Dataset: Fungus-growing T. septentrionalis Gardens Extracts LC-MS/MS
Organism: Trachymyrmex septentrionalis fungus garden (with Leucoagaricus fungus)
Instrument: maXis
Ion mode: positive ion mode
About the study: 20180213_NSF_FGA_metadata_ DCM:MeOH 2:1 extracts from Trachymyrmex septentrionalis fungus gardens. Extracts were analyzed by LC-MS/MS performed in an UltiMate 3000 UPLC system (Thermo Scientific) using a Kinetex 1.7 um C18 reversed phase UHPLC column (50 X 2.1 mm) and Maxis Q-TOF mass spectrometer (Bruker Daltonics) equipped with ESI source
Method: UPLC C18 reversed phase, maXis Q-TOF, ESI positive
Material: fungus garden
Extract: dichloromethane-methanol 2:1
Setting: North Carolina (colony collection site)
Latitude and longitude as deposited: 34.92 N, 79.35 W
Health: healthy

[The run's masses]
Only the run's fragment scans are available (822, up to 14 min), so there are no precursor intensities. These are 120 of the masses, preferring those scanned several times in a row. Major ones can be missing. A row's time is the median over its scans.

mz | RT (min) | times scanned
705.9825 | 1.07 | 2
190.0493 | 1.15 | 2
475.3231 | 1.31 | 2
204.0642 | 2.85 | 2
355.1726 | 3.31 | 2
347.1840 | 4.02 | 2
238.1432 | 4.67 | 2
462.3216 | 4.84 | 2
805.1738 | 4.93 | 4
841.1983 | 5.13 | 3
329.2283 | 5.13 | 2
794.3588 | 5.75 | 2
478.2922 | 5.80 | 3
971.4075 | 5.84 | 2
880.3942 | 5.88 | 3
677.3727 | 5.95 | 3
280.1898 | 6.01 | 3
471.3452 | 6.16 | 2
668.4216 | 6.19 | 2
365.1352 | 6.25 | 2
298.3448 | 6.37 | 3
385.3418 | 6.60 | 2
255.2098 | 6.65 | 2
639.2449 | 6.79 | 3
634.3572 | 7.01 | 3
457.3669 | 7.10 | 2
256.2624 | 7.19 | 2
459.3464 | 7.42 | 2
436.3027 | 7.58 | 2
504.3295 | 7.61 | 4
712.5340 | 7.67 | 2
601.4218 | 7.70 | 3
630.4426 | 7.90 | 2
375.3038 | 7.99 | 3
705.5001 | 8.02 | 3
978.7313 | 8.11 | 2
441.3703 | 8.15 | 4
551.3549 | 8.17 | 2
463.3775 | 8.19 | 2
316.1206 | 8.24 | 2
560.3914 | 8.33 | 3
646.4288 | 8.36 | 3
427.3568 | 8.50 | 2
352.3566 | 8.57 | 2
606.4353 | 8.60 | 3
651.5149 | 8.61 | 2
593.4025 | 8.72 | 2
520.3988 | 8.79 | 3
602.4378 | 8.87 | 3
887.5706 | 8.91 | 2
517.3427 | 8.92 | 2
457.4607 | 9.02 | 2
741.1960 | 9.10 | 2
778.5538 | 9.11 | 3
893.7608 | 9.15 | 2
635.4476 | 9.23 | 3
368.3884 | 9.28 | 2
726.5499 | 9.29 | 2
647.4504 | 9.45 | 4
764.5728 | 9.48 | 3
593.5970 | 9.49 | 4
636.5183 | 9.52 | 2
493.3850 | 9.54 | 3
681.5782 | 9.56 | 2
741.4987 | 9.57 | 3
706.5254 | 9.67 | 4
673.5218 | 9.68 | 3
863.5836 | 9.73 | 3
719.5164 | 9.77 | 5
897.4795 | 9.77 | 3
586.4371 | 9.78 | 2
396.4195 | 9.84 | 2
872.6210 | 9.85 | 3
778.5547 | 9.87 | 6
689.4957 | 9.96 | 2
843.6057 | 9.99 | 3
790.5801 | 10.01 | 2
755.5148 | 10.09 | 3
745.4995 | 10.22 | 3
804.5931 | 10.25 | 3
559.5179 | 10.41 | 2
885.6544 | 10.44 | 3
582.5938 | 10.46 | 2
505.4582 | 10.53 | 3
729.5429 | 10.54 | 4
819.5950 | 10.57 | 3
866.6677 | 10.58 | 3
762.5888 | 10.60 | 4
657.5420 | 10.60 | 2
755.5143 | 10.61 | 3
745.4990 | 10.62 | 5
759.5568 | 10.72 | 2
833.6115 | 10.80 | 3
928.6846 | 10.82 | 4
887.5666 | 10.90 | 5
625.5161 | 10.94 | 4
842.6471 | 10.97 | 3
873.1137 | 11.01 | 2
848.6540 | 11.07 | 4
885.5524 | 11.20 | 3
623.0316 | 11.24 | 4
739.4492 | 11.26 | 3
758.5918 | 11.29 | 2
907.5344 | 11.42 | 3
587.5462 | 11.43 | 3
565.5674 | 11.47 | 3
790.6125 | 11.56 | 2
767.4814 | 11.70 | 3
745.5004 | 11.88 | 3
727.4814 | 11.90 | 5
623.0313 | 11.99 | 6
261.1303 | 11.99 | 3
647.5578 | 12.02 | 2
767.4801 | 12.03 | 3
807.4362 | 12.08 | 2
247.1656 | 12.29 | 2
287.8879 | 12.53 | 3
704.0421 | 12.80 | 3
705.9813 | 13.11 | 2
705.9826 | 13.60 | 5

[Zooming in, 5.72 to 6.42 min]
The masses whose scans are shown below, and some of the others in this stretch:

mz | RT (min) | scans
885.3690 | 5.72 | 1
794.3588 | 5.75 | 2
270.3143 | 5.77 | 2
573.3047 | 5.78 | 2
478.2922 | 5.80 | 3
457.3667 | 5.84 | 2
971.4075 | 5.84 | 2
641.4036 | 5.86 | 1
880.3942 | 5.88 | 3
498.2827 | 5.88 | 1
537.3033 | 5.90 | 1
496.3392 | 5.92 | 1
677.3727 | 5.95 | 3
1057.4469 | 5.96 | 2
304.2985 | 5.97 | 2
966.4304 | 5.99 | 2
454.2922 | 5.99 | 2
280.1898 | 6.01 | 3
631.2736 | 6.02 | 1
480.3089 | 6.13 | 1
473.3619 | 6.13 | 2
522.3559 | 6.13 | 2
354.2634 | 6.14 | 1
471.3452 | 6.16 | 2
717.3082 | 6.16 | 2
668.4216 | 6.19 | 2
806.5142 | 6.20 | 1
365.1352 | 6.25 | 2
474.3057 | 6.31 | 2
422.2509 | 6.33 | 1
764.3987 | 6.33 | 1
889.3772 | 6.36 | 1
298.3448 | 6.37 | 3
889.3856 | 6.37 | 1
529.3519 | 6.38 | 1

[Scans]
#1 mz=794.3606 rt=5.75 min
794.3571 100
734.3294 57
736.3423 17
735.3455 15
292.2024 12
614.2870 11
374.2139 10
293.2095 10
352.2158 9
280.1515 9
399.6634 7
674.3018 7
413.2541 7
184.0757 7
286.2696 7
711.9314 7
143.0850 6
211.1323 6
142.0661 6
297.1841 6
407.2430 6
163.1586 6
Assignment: Fragments with one fitting formula: 142.0661 C10H8N+.

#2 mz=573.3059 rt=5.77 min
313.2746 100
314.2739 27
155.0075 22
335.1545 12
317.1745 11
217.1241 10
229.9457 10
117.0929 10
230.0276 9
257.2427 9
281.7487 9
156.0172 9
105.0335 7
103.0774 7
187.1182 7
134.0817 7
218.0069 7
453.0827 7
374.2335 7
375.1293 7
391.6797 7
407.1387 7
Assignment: A weak lead: LPI 16:0, C25H49O12P, [M+H]+.
Peak formulas, by exact mass: m/z 105.0335 C7H5O+; m/z 217.1241 C14H17O2+; m/z 313.2746 C19H37O3+; m/z 317.1745 C12H30O7P+

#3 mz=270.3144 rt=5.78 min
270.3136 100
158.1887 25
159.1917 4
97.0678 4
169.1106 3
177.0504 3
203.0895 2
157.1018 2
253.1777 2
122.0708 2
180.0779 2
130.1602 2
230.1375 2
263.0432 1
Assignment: The ion is C18H40N+. This scan alone may not settle the call.

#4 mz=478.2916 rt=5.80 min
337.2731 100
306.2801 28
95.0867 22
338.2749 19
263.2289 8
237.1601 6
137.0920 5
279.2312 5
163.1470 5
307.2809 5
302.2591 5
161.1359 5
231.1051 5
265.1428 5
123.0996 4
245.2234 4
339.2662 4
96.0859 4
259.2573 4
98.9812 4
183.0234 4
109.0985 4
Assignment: LPE 18:2, C23H44NO7P, [M+H]+; lysophosphatidylethanolamine by its class-specific fragments.
Peak formulas, by exact mass: m/z 95.0867 C7H11+; m/z 163.1470 C12H19+; m/z 237.1601 C11H26O3P+; m/z 279.2312 C18H31O2+; m/z 306.2801 C20H36NO+; m/z 337.2731 C21H37O3+; m/z 339.2662 C17H40O4P+

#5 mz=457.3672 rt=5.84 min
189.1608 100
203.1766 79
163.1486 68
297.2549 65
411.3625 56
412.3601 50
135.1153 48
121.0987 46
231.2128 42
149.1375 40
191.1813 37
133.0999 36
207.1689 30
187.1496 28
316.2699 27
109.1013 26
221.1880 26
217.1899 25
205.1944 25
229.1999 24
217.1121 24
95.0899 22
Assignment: The ion is C30H49O3+. This scan alone may not settle the call. Much of the strong signal is not assigned to this ion.

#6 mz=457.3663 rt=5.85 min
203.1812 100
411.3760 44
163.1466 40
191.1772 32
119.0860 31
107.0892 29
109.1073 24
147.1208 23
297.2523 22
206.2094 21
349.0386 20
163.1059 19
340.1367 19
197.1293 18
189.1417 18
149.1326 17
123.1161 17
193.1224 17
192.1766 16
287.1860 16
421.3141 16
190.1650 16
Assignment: The ion is C30H49O3+. Much of the strong signal is not assigned to this ion.

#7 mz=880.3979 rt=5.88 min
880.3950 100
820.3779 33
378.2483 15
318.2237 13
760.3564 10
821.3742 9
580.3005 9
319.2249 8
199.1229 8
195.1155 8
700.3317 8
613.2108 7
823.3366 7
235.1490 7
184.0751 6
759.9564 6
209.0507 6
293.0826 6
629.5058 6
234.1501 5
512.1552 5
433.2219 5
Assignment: Losses from the precursor: C2H4O2 to 820.3779, C6H12O6 to 700.3317.

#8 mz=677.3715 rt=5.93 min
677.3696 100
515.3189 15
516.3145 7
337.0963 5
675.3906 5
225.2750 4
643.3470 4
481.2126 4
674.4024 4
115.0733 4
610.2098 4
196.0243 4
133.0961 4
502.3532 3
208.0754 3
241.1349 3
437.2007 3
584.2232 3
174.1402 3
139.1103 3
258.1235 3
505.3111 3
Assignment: Losses from the precursor: C6H10O5 to 515.3189. Fragments with one fitting formula: 133.0961 C5H13N2O2+.

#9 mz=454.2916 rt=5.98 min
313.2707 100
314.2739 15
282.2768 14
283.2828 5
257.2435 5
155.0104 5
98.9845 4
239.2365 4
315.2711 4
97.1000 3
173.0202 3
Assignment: lysophosphatidylethanolamine; LPE 16:0; C21H44NO7P; [M+H]+.
Peak formulas, by exact mass: m/z 155.0104 C3H8O5P+

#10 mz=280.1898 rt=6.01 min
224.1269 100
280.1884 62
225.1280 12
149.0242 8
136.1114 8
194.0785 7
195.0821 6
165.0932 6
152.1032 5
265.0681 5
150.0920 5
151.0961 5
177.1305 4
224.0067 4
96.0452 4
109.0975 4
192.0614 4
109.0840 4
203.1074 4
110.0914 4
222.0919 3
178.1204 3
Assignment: Losses from the precursor: C4H8 to 224.1269. Ranked ion formulas (unconfirmed): C16H26NO3+ 0.59. If right, neutral C16H25NO3, [M+H]+. If C16H26NO3+: fragments: 224.1269 C12H18NO3+, 150.0920 C9H12NO+, 149.0242 C8H5O3+, 136.1114 C9H14N+. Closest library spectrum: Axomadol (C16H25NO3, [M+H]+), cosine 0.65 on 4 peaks; too weak to name it.

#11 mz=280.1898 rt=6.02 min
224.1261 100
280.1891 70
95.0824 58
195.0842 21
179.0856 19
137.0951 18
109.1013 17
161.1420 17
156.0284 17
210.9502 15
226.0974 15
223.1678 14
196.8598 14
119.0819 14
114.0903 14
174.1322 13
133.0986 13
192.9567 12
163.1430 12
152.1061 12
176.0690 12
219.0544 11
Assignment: Best ion formula, uncertain: C16H26NO3+. Much of the strong signal is not assigned to this ion.

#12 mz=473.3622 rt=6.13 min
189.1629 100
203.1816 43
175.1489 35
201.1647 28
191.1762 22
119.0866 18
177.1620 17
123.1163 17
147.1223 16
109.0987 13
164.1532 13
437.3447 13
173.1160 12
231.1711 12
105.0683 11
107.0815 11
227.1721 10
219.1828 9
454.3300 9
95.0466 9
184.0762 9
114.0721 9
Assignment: Tentatively Pomolic acid, CC1CCC2(C(=O)O)CCC3(C)C(=CCC4C5(C)CCC(O)C(C)(C)C5CCC43C)C2C1(C)O or a related isomer (C30H48O4, [M+H]+). Class: Prenol lipids.
Chance of each structure for C30H48O4 [M+H]+: 0.25 Pomolic acid, CC1CCC2(C(=O)O)CCC3(C)C(=CCC4C5(C)CCC(O)C(C)(C)C5CCC43C)C2C1(C)O; 0.11 Maslinic acid, CC1(C)CCC2(C(=O)O)CCC3(C)C(=CCC4C5(C)CC(O)C(O)C(C)(C)C5CCC43C)C2C1; 0.07 Triptotriterpenic acid A, CC1(C(=O)O)CC(O)C2(C)CCC3(C)C(=CCC4C5(C)CCC(O)C(C)(C)C5CCC43C)C2C1; 0.04 Triptotriterpenic acid C, CC1C(C(=O)O)CC(O)C2(C)CCC3(C)C(=CCC4C5(C)CCC(O)C(C)(C)C5CCC43C)C12; 0.53 other
Peak formulas, by exact mass: m/z 119.0866 C9H11+; m/z 123.1163 C9H15+; m/z 173.1160 C9H17O3+; m/z 175.1489 C13H19+; m/z 189.1629 C14H21+; m/z 201.1647 C15H21+; m/z 437.3447 C30H45O2+ (loss of 2 H2O)

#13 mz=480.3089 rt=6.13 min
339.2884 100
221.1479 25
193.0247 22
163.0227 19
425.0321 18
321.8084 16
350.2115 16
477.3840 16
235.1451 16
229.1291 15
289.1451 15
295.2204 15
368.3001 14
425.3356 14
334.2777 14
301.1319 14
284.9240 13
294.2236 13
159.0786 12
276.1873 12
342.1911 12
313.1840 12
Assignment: Lipid: LPE 18:1 (C23H46NO7P, [M+H]+). Double-bond position and branching are not determined.
Peak formulas, by exact mass: m/z 193.0247 C6H10O5P+; m/z 235.1451 C11H24O3P+; m/z 339.2884 C21H39O3+; m/z 350.2115 C16H33NO5P+

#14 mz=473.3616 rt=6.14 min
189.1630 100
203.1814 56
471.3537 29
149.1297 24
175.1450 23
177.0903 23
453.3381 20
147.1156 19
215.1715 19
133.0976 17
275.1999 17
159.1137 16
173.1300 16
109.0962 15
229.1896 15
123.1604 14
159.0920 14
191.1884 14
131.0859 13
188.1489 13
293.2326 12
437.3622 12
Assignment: The ion is C30H49O4+. Much of the strong signal is not assigned to this ion.

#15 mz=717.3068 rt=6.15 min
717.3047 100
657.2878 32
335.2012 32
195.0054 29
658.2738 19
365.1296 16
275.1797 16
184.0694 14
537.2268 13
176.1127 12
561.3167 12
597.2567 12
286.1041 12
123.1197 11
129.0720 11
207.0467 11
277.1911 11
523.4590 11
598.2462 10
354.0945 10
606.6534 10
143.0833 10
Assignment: Losses from the precursor: C2H4O2 to 657.2878.

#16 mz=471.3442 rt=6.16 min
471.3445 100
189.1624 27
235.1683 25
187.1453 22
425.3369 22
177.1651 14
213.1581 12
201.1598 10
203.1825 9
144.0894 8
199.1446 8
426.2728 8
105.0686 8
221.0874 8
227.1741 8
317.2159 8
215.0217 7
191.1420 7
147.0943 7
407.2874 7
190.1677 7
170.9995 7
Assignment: Best ion formula, uncertain: C30H47O4+. This scan alone may not settle the call.

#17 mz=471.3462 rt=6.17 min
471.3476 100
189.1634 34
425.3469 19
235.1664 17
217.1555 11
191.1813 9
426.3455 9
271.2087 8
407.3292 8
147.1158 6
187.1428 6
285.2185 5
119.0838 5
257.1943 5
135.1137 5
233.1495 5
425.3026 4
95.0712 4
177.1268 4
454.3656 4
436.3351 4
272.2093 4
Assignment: The ion is C30H47O4+.

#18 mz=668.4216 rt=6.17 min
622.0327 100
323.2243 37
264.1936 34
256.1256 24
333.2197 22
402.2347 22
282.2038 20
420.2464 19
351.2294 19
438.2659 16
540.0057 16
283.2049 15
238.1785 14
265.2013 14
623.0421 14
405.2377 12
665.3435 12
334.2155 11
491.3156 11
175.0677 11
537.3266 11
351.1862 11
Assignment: Best ion formula, uncertain: C33H58N5O9+.
Chance of each structure for C33H57N5O9 [M+H]+: 0.20 Stephensiolide F, CCCCCCC=CCCCC(=O)NC1C(=O)NC(CO)C(=O)NC(CO)C(=O)NC(C(C)C)C(=O)NC(C(C)CC)C(=O)OC1C; 0.80 other
Peak formulas, by exact mass: m/z 256.1256 C6H18N5O6+; m/z 282.2038 C11H28N3O5+; m/z 283.2049 C20H27O+; m/z 402.2347 C17H32N5O6+; m/z 537.3266 C27H45N4O7+

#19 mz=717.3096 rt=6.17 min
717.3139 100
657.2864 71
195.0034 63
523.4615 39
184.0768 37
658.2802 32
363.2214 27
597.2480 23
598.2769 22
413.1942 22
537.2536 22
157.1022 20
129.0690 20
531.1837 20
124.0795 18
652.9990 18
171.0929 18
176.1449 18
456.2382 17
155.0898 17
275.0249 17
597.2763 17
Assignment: Losses from the precursor: C2H4O2 to 657.2864. Fragments with one fitting formula: 157.1022 C12H13+.

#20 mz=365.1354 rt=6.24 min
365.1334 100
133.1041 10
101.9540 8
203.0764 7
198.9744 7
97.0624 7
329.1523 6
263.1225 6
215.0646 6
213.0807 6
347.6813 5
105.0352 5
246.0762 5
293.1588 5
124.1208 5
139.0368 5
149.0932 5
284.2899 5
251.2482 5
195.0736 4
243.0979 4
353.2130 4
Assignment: The ion is C20H22NaO5+. Another ion of the same compound would help confirm this.

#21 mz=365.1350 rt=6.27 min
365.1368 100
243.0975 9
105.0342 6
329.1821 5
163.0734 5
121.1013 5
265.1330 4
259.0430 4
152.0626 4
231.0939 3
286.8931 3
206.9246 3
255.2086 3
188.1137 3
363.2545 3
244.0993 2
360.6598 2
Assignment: The ion is C20H22NaO5+. Another ion of the same compound would help confirm this.

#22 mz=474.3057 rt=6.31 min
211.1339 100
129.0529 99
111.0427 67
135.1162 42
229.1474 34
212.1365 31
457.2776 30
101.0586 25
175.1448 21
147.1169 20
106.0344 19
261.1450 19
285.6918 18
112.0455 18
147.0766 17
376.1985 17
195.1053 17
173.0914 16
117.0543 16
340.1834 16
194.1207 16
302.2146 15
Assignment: Losses from the precursor: NH3 to 457.2776. Fragments with one fitting formula: 147.1169 C11H15+, 117.0543 C5H9O3+.

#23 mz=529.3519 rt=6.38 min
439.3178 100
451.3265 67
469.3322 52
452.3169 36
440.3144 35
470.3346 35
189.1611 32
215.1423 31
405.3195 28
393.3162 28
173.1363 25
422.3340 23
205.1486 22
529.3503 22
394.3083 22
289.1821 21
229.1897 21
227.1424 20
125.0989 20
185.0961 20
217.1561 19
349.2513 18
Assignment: Best ion formula, uncertain: C32H49O6+.

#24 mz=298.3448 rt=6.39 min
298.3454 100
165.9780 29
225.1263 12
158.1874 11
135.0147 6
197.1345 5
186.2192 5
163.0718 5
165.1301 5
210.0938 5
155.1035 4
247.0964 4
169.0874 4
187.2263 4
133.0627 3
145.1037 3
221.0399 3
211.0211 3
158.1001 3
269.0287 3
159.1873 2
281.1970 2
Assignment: Best ion formula, uncertain: C20H44N+. This scan alone may not settle the call.

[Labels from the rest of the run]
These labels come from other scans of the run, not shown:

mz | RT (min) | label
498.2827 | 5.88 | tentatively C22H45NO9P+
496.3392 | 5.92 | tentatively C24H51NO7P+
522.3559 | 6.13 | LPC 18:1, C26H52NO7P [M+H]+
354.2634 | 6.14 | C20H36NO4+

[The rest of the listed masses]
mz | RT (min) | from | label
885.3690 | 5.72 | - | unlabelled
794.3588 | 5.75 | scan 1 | unlabelled
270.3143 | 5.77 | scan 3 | probably C18H40N+
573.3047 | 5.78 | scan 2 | tentatively LPI 16:0, C25H49O12P [M+H]+
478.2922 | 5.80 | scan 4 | LPE 18:2, C23H44NO7P [M+H]+
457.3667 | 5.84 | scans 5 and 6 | probably C30H49O3+ (the spectrum may be mixed)
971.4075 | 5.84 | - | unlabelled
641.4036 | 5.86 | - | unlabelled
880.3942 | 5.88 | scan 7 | unlabelled
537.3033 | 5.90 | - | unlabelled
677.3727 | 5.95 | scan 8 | unlabelled
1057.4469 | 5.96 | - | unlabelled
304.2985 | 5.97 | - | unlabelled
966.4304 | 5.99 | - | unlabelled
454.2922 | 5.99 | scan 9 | LPE 16:0, C21H44NO7P [M+H]+
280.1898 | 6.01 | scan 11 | tentatively C16H26NO3+ (the spectrum may be mixed)
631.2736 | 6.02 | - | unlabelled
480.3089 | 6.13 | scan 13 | LPE 18:1, C23H46NO7P [M+H]+
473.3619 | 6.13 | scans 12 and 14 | tentatively Pomolic acid or an isomer, C30H48O4 [M+H]+
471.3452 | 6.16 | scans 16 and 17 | tentatively C30H47O4+
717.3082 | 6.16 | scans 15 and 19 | unlabelled
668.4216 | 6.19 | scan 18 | tentatively C33H58N5O9+
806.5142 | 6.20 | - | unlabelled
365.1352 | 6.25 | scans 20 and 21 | probably C20H22NaO5+
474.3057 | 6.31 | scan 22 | unlabelled
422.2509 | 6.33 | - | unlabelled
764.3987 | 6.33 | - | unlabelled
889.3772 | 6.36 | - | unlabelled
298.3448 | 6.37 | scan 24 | tentatively C20H44N+
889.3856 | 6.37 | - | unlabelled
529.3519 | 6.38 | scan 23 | tentatively C32H49O6+